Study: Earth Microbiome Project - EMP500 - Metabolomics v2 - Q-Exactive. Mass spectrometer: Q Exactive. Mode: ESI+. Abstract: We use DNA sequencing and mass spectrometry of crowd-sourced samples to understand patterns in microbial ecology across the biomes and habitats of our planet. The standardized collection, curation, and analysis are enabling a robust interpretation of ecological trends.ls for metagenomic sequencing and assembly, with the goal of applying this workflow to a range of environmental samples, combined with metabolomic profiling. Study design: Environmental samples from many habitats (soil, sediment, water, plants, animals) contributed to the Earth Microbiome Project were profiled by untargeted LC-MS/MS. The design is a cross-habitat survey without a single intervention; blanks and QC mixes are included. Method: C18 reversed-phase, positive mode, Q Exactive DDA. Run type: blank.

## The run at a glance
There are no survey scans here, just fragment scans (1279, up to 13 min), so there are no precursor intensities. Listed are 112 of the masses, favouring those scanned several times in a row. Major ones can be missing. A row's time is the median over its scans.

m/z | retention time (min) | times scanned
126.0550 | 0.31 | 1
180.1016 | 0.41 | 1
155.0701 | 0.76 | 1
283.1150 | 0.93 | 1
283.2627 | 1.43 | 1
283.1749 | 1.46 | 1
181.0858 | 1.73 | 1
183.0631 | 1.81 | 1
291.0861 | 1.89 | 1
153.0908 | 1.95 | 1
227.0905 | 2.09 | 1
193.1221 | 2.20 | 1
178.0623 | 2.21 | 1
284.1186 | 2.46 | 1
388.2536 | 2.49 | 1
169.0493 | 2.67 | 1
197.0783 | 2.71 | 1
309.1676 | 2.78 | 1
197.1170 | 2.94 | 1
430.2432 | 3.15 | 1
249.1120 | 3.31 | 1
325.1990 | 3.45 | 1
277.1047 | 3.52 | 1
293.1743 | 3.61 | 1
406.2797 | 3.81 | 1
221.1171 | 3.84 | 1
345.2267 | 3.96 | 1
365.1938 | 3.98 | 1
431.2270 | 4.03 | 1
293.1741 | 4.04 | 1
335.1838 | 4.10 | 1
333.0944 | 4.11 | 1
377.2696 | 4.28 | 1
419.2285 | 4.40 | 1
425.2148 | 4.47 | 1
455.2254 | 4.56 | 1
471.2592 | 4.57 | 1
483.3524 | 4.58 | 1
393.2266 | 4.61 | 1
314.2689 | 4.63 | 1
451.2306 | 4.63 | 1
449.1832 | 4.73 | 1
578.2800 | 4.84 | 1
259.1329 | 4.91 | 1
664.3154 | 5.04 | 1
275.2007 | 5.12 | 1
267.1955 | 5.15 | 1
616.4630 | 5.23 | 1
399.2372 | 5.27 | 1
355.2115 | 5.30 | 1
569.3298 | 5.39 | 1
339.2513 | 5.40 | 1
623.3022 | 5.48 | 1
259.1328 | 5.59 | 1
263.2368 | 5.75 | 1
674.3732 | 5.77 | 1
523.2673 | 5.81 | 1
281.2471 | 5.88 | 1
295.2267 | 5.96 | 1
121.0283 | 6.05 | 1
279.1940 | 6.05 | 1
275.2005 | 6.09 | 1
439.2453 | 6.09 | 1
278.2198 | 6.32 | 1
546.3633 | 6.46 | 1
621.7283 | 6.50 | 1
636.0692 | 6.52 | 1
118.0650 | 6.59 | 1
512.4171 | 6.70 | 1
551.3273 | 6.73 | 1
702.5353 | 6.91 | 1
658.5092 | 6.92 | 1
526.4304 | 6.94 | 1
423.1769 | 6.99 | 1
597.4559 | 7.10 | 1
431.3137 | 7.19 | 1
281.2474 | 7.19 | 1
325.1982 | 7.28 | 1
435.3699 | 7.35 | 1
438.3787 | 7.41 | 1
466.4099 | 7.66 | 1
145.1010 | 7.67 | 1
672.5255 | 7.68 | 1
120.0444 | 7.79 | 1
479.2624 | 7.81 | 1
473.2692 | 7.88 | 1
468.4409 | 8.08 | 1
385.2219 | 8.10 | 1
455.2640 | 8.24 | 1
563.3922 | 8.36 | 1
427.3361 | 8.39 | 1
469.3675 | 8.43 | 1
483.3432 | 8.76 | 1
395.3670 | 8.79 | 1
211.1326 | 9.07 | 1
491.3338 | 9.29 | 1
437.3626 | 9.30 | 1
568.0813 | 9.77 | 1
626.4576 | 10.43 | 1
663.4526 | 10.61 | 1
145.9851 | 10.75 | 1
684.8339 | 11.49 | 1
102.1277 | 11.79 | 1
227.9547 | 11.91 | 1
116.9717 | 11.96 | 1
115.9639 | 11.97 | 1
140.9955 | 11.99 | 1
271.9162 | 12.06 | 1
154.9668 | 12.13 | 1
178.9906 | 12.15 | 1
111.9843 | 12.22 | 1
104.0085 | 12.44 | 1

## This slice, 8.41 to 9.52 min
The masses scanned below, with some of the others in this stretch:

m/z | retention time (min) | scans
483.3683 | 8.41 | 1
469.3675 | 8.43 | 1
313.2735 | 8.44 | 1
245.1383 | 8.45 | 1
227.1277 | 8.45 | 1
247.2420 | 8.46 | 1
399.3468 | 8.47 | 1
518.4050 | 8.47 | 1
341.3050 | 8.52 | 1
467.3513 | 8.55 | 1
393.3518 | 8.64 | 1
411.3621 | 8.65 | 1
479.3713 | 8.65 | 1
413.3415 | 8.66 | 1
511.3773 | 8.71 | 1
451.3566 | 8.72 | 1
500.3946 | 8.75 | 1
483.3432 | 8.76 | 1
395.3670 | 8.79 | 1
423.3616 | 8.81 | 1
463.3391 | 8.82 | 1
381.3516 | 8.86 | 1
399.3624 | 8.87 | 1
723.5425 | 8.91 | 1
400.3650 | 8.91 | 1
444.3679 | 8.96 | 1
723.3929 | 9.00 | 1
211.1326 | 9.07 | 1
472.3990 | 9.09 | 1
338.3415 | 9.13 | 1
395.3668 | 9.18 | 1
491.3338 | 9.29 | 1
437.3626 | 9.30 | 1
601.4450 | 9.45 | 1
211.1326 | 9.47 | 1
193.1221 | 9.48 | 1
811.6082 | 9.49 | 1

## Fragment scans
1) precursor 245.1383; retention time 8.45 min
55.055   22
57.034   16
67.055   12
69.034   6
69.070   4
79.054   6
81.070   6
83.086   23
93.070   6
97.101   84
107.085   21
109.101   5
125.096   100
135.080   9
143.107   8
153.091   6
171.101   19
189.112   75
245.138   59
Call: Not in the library, but it fragments like Diethyl 2-methyl-3-oxosuccinate (CCOC(=O)C(=O)C(C)C(=O)OCC) offset by +42.0470 = +C3H6. 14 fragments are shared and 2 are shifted. So [M+H]+ of C12H20O5. Treat the relationship as a lead only.
Peak formulas, by exact mass: 55.055: C4H7+ (C8H14O5 lost) | 57.034: C3H5O+ (C9H16O4 lost) | 67.055: C5H7+ (C7H14O5 lost) | 69.034: C4H5O+ (C8H16O4 lost) | 69.070: C5H9+ (C7H12O5 lost) | 79.054: C6H7+ (C6H14O5 lost) | 81.070: C6H9+ (C6H12O5 lost) | 83.086: C6H11+ (C6H10O5 lost) | 93.070: C7H9+ (C5H12O5 lost) | 97.101: C7H13+ (C5H8O5 lost) | 107.085: C8H11+ (C4H10O5 lost) | 109.101: C8H13+ (C4H8O5 lost) | 125.096: C8H13O+ (C4H8O4 lost) | 135.080: C9H11O+ | 153.091: C9H13O2+ (C3H8O3 lost) | 171.101: C9H15O3+ (C3H6O2 lost) | 189.112: C9H17O4+ (C3H4O lost) | 245.138: C12H21O5+ precursor

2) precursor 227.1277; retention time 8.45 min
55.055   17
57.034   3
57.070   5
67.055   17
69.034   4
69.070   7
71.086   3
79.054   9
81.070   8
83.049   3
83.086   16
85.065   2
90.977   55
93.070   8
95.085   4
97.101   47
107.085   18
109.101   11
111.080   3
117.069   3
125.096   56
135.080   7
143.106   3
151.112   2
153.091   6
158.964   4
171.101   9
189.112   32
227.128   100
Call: The ion is C12H19O4+.
Peak formulas, by exact mass: 55.055: C4H7+ (C8H12O4 lost) | 57.034: C3H5O+ (C9H14O3 lost) | 57.070: C4H9+ (C8H10O4 lost) | 67.055: C5H7+ (C7H12O4 lost) | 69.034: C4H5O+ (C8H14O3 lost) | 69.070: C5H9+ (C7H10O4 lost) | 71.086: C5H11+ (C7H8O4 lost) | 79.054: C6H7+ (C6H12O4 lost) | 81.070: C6H9+ (C6H10O4 lost) | 83.049: C5H7O+ (C7H12O3 lost) | 83.086: C6H11+ (C6H8O4 lost) | 85.065: C5H9O+ (C7H10O3 lost) | 93.070: C7H9+ (C5H10O4 lost) | 95.085: C7H11+ (C5H8O4 lost) | 97.101: C7H13+ (C5H6O4 lost) | 107.085: C8H11+ (C4H8O4 lost) | 109.101: C8H13+ (C4H6O4 lost) | 111.080: C7H11O+ (C5H8O3 lost) | 117.069: C9H9+ | 125.096: C8H13O+ (C4H6O3 lost) | 135.080: C9H11O+ (C3H8O3 lost) | 143.106: C8H15O2+ (C4H4O2 lost) | 151.112: C10H15O+ (C2H4O3 lost) | 153.091: C9H13O2+ (C3H6O2 lost) | 171.101: C9H15O3+ (C3H4O lost) | 189.112: C9H17O4+ (C3H2 lost) | 227.128: C12H19O4+ precursor

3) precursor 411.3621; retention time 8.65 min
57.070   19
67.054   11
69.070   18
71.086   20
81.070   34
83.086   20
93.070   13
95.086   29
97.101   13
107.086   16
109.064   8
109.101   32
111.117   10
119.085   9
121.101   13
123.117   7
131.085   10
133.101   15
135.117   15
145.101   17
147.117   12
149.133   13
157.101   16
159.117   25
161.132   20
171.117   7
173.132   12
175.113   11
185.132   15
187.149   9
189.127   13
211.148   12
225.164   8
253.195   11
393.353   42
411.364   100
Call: The ion is C29H47O+.
Peak formulas, by exact mass: 57.070: C4H9+ | 67.054: C5H7+ | 69.070: C5H9+ | 71.086: C5H11+ | 81.070: C6H9+ | 83.086: C6H11+ | 93.070: C7H9+ | 95.086: C7H11+ | 97.101: C7H13+ | 107.086: C8H11+ | 109.064: C7H9O+ | 109.101: C8H13+ | 111.117: C8H15+ | 119.085: C9H11+ | 121.101: C9H13+ | 123.117: C9H15+ | 131.085: C10H11+ | 133.101: C10H13+ | 135.117: C10H15+ | 145.101: C11H13+ | 147.117: C11H15+ | 149.133: C11H17+ | 157.101: C12H13+ | 159.117: C12H15+ | 161.132: C12H17+ | 171.117: C13H15+ | 173.132: C13H17+ | 175.113: C12H15O+ | 185.132: C14H17+ | 187.149: C14H19+ | 189.127: C13H17O+ | 211.148: C16H19+ | 225.164: C17H21+ (C12H26O lost) | 253.195: C19H25+ (C10H22O lost) | 393.353: C29H45+ (H2O lost) | 411.364: C29H47O+ precursor

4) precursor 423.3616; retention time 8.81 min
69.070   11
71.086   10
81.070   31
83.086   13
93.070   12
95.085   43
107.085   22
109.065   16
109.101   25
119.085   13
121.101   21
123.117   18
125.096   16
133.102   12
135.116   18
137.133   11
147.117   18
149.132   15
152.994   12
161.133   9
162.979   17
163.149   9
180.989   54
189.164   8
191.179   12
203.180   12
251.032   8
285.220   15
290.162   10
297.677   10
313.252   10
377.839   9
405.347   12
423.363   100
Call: The ion is C30H47O+.
Peak formulas, by exact mass: 69.070: C5H9+ | 71.086: C5H11+ | 81.070: C6H9+ | 83.086: C6H11+ | 93.070: C7H9+ | 95.085: C7H11+ | 107.085: C8H11+ | 109.065: C7H9O+ | 109.101: C8H13+ | 119.085: C9H11+ | 121.101: C9H13+ | 123.117: C9H15+ | 125.096: C8H13O+ | 133.102: C10H13+ | 135.116: C10H15+ | 137.133: C10H17+ | 147.117: C11H15+ | 149.132: C11H17+ | 161.133: C12H17+ | 189.164: C14H21+ | 191.179: C14H23+ | 203.180: C15H23+ | 285.220: C20H29O+ (C10H18 lost) | 313.252: C22H33O+ (C8H14 lost) | 423.363: C30H47O+ precursor

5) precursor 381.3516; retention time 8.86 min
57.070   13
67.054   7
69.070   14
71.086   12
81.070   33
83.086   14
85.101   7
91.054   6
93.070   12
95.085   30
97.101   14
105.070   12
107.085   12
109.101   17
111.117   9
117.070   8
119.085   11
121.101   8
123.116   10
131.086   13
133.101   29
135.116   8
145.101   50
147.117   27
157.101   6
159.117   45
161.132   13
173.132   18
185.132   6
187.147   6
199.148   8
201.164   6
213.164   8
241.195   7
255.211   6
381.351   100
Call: The ion is C28H45+. Likely class: Steroids and steroid derivatives.
Peak formulas, by exact mass: 57.070: C4H9+ | 67.054: C5H7+ | 69.070: C5H9+ | 71.086: C5H11+ | 81.070: C6H9+ | 83.086: C6H11+ | 85.101: C6H13+ | 91.054: C7H7+ | 93.070: C7H9+ | 95.085: C7H11+ | 97.101: C7H13+ | 105.070: C8H9+ | 107.085: C8H11+ | 109.101: C8H13+ | 111.117: C8H15+ | 117.070: C9H9+ | 119.085: C9H11+ | 121.101: C9H13+ | 123.116: C9H15+ | 131.086: C10H11+ | 133.101: C10H13+ | 135.116: C10H15+ | 145.101: C11H13+ | 147.117: C11H15+ | 157.101: C12H13+ | 159.117: C12H15+ | 161.132: C12H17+ | 173.132: C13H17+ | 185.132: C14H17+ (C14H28 lost) | 187.147: C14H19+ (C14H26 lost) | 199.148: C15H19+ (C13H26 lost) | 201.164: C15H21+ (C13H24 lost) | 213.164: C16H21+ (C12H24 lost) | 241.195: C18H25+ (C10H20 lost) | 255.211: C19H27+ (C9H18 lost) | 381.351: C28H45+ precursor

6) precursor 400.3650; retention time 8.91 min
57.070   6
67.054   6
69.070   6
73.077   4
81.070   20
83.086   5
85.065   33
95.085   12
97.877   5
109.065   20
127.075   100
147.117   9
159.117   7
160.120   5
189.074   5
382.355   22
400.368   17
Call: Tentative composition C28H47O+. What was isolated is the M+1 isotope of that ion.

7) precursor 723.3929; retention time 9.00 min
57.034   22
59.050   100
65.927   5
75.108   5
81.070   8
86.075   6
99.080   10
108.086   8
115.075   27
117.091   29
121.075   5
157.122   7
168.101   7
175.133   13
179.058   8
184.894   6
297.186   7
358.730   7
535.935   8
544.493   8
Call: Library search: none. No formula scored well. Low-mass fragments fit 157.122 C9H17O2+, 117.091 C6H13O2+, 115.075 C6H11O2+, 99.080 C6H11O+, 81.070 C6H9+, 59.050 C3H7O+, 57.034 C3H5O+.

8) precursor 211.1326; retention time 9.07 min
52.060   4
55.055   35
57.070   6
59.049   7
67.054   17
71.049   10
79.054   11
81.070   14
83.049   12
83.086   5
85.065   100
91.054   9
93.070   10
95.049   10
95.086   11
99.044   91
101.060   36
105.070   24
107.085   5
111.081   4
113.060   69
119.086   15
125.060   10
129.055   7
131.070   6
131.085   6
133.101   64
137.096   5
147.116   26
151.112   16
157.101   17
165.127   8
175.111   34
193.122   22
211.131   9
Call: The ion is C12H19O3+.
Peak formulas, by exact mass: 55.055: C4H7+ (C8H12O3 lost) | 57.070: C4H9+ (C8H10O3 lost) | 59.049: C3H7O+ (C9H12O2 lost) | 67.054: C5H7+ (C7H12O3 lost) | 71.049: C4H7O+ (C8H12O2 lost) | 79.054: C6H7+ (C6H12O3 lost) | 81.070: C6H9+ (C6H10O3 lost) | 83.049: C5H7O+ (C7H12O2 lost) | 83.086: C6H11+ (C6H8O3 lost) | 85.065: C5H9O+ (C7H10O2 lost) | 91.054: C7H7+ (C5H12O3 lost) | 93.070: C7H9+ (C5H10O3 lost) | 95.049: C6H7O+ (C6H12O2 lost) | 95.086: C7H11+ (C5H8O3 lost) | 99.044: C5H7O2+ (C7H12O lost) | 101.060: C5H9O2+ (C7H10O lost) | 105.070: C8H9+ (C4H10O3 lost) | 107.085: C8H11+ (C4H8O3 lost) | 111.081: C7H11O+ (C5H8O2 lost) | 113.060: C6H9O2+ (C6H10O lost) | 119.086: C9H11+ (C3H8O3 lost) | 125.060: C7H9O2+ (C5H10O lost) | 129.055: C6H9O3+ (C6H10 lost) | 131.070: C6H11O3+ (C6H8 lost) | 131.085: C10H11+ | 133.101: C10H13+ (C2H6O3 lost) | 137.096: C9H13O+ (C3H6O2 lost) | 147.116: C11H15+ (CH2O2 + H2O lost) | 151.112: C10H15O+ (C2H4O2 lost) | 157.101: C12H13+ (3 H2O lost) | 165.127: C11H17O+ (CH2O2 lost) | 175.111: C12H15O+ (2 H2O lost) | 193.122: C12H17O2+ (H2O lost) | 211.131: C12H19O3+ precursor

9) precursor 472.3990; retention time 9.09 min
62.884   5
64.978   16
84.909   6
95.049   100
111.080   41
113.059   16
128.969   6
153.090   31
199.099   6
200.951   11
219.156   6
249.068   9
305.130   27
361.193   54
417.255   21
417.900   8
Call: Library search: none. No formula scored well. Low-mass fragments fit 113.059 C6H9O2+, 111.080 C7H11O+, 95.049 C6H7O+.

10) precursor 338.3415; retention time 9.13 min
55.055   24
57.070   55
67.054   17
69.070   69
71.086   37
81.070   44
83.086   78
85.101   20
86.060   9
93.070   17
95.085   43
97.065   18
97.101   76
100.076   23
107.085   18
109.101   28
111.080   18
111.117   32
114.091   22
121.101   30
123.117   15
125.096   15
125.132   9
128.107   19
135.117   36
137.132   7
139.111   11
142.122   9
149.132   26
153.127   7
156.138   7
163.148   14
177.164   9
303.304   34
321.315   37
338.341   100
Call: Likely formula C22H43NO ([M+H]+, ion C22H44NO+).
Peak formulas, by exact mass: 55.055: C4H7+ | 57.070: C4H9+ | 67.054: C5H7+ | 69.070: C5H9+ | 71.086: C5H11+ | 81.070: C6H9+ | 83.086: C6H11+ | 85.101: C6H13+ | 86.060: C4H8NO+ | 93.070: C7H9+ | 95.085: C7H11+ | 97.065: C6H9O+ | 97.101: C7H13+ | 100.076: C5H10NO+ | 107.085: C8H11+ | 109.101: C8H13+ | 111.080: C7H11O+ | 111.117: C8H15+ | 114.091: C6H12NO+ | 121.101: C9H13+ | 123.117: C9H15+ | 125.096: C8H13O+ | 125.132: C9H17+ | 128.107: C7H14NO+ | 135.117: C10H15+ | 137.132: C10H17+ | 139.111: C9H15O+ (C13H29N lost) | 142.122: C8H16NO+ (C14H28 lost) | 149.132: C11H17+ | 153.127: C10H17O+ (C12H27N lost) | 156.138: C9H18NO+ (C13H26 lost) | 163.148: C12H19+ | 177.164: C13H21+ | 303.304: C22H39+ (H2O + NH3 lost) | 321.315: C22H41O+ (NH3 lost) | 338.341: C22H44NO+ precursor

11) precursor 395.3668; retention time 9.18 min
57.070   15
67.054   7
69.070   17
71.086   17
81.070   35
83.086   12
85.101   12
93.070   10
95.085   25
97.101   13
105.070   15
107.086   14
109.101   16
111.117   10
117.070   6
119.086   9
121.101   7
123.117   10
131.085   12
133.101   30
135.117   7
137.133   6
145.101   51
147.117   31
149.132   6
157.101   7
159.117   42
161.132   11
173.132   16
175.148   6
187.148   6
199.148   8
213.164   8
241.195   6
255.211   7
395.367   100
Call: The ion is C29H47+.
Peak formulas, by exact mass: 57.070: C4H9+ | 67.054: C5H7+ | 69.070: C5H9+ | 71.086: C5H11+ | 81.070: C6H9+ | 83.086: C6H11+ | 85.101: C6H13+ | 93.070: C7H9+ | 95.085: C7H11+ | 97.101: C7H13+ | 105.070: C8H9+ | 107.086: C8H11+ | 109.101: C8H13+ | 111.117: C8H15+ | 117.070: C9H9+ | 119.086: C9H11+ | 121.101: C9H13+ | 123.117: C9H15+ | 131.085: C10H11+ | 133.101: C10H13+ | 135.117: C10H15+ | 137.133: C10H17+ | 145.101: C11H13+ | 147.117: C11H15+ | 149.132: C11H17+ | 157.101: C12H13+ | 159.117: C12H15+ | 161.132: C12H17+ | 173.132: C13H17+ | 175.148: C13H19+ | 187.148: C14H19+ | 199.148: C15H19+ (C14H28 lost) | 213.164: C16H21+ (C13H26 lost) | 241.195: C18H25+ (C11H22 lost) | 255.211: C19H27+ (C10H20 lost) | 395.367: C29H47+ precursor

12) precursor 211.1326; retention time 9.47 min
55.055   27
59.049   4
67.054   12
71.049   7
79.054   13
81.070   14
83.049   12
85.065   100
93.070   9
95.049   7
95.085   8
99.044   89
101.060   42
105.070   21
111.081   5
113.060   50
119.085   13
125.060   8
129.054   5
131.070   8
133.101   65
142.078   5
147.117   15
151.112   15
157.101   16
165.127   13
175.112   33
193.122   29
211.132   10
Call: The ion is C12H19O3+.
Peak formulas, by exact mass: 55.055: C4H7+ (C8H12O3 lost) | 59.049: C3H7O+ (C9H12O2 lost) | 67.054: C5H7+ (C7H12O3 lost) | 71.049: C4H7O+ (C8H12O2 lost) | 79.054: C6H7+ (C6H12O3 lost) | 81.070: C6H9+ (C6H10O3 lost) | 83.049: C5H7O+ (C7H12O2 lost) | 85.065: C5H9O+ (C7H10O2 lost) | 93.070: C7H9+ (C5H10O3 lost) | 95.049: C6H7O+ (C6H12O2 lost) | 95.085: C7H11+ (C5H8O3 lost) | 99.044: C5H7O2+ (C7H12O lost) | 101.060: C5H9O2+ (C7H10O lost) | 105.070: C8H9+ (C4H10O3 lost) | 111.081: C7H11O+ (C5H8O2 lost) | 113.060: C6H9O2+ (C6H10O lost) | 119.085: C9H11+ (C3H8O3 lost) | 125.060: C7H9O2+ (C5H10O lost) | 129.054: C6H9O3+ (C6H10 lost) | 131.070: C6H11O3+ (C6H8 lost) | 133.101: C10H13+ (C2H6O3 lost) | 147.117: C11H15+ (CH2O2 + H2O lost) | 151.112: C10H15O+ (C2H4O2 lost) | 157.101: C12H13+ (3 H2O lost) | 165.127: C11H17O+ (CH2O2 lost) | 175.112: C12H15O+ (2 H2O lost) | 193.122: C12H17O2+ (H2O lost) | 211.132: C12H19O3+ precursor

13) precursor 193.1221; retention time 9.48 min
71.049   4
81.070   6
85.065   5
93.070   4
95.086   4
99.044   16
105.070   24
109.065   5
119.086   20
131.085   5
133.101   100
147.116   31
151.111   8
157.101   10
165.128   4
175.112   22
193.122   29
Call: The ion is C12H17O2+.
Peak formulas, by exact mass: 71.049: C4H7O+ (C8H10O lost) | 81.070: C6H9+ (C6H8O2 lost) | 85.065: C5H9O+ (C7H8O lost) | 93.070: C7H9+ (C5H8O2 lost) | 95.086: C7H11+ (C5H6O2 lost) | 99.044: C5H7O2+ (C7H10 lost) | 105.070: C8H9+ (C4H8O2 lost) | 109.065: C7H9O+ (C5H8O lost) | 119.086: C9H11+ (C3H6O2 lost) | 131.085: C10H11+ (C2H6O2 lost) | 133.101: C10H13+ (C2H4O2 lost) | 147.116: C11H15+ (CH2O2 lost) | 151.111: C10H15O+ (C2H2O lost) | 157.101: C12H13+ (2 H2O lost) | 165.128: C11H17O+ (CO lost) | 175.112: C12H15O+ (H2O lost) | 193.122: C12H17O2+ precursor

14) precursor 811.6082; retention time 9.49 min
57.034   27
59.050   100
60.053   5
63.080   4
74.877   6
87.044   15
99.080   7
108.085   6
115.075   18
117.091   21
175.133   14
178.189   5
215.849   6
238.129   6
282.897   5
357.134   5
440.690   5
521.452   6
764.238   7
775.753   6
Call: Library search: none. No formula scored well. Low-mass fragments fit 117.091 C6H13O2+, 115.075 C6H11O2+, 99.080 C6H11O+, 87.044 C4H7O2+, 59.050 C3H7O+, 57.034 C3H5O+.

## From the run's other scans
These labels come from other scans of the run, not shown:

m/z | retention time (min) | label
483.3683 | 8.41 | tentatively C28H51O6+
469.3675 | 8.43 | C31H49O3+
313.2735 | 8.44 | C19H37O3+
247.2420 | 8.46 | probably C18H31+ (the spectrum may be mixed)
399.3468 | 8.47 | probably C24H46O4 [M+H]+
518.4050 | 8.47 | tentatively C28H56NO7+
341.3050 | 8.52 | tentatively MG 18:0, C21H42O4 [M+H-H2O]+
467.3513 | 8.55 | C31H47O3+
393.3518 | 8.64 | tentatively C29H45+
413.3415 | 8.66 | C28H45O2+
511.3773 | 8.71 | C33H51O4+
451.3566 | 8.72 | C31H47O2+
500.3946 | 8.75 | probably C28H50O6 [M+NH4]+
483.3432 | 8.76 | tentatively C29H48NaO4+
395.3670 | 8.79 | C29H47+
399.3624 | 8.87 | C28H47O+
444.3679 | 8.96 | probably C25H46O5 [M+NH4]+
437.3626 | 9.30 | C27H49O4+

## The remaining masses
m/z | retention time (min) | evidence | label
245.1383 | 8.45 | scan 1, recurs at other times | probably C12H20O5 [M+H]+ (perhaps background, or a peak's tail)
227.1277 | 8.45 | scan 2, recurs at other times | C12H19O4+ (perhaps background, or a peak's tail)
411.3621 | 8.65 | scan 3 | C29H47O+
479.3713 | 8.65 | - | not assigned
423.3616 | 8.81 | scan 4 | C30H47O+
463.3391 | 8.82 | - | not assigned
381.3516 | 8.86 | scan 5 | C28H45+
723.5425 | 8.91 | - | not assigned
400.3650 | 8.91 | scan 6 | perhaps an isotope peak of C28H47O+
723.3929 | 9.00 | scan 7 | not assigned
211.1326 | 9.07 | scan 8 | C12H19O3+
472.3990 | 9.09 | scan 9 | not assigned
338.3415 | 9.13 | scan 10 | probably C22H43NO [M+H]+
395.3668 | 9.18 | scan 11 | C29H47+
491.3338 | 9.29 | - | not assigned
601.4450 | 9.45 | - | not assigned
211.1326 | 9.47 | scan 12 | C12H19O3+
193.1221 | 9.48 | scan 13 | C12H17O2+
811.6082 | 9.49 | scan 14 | not assigned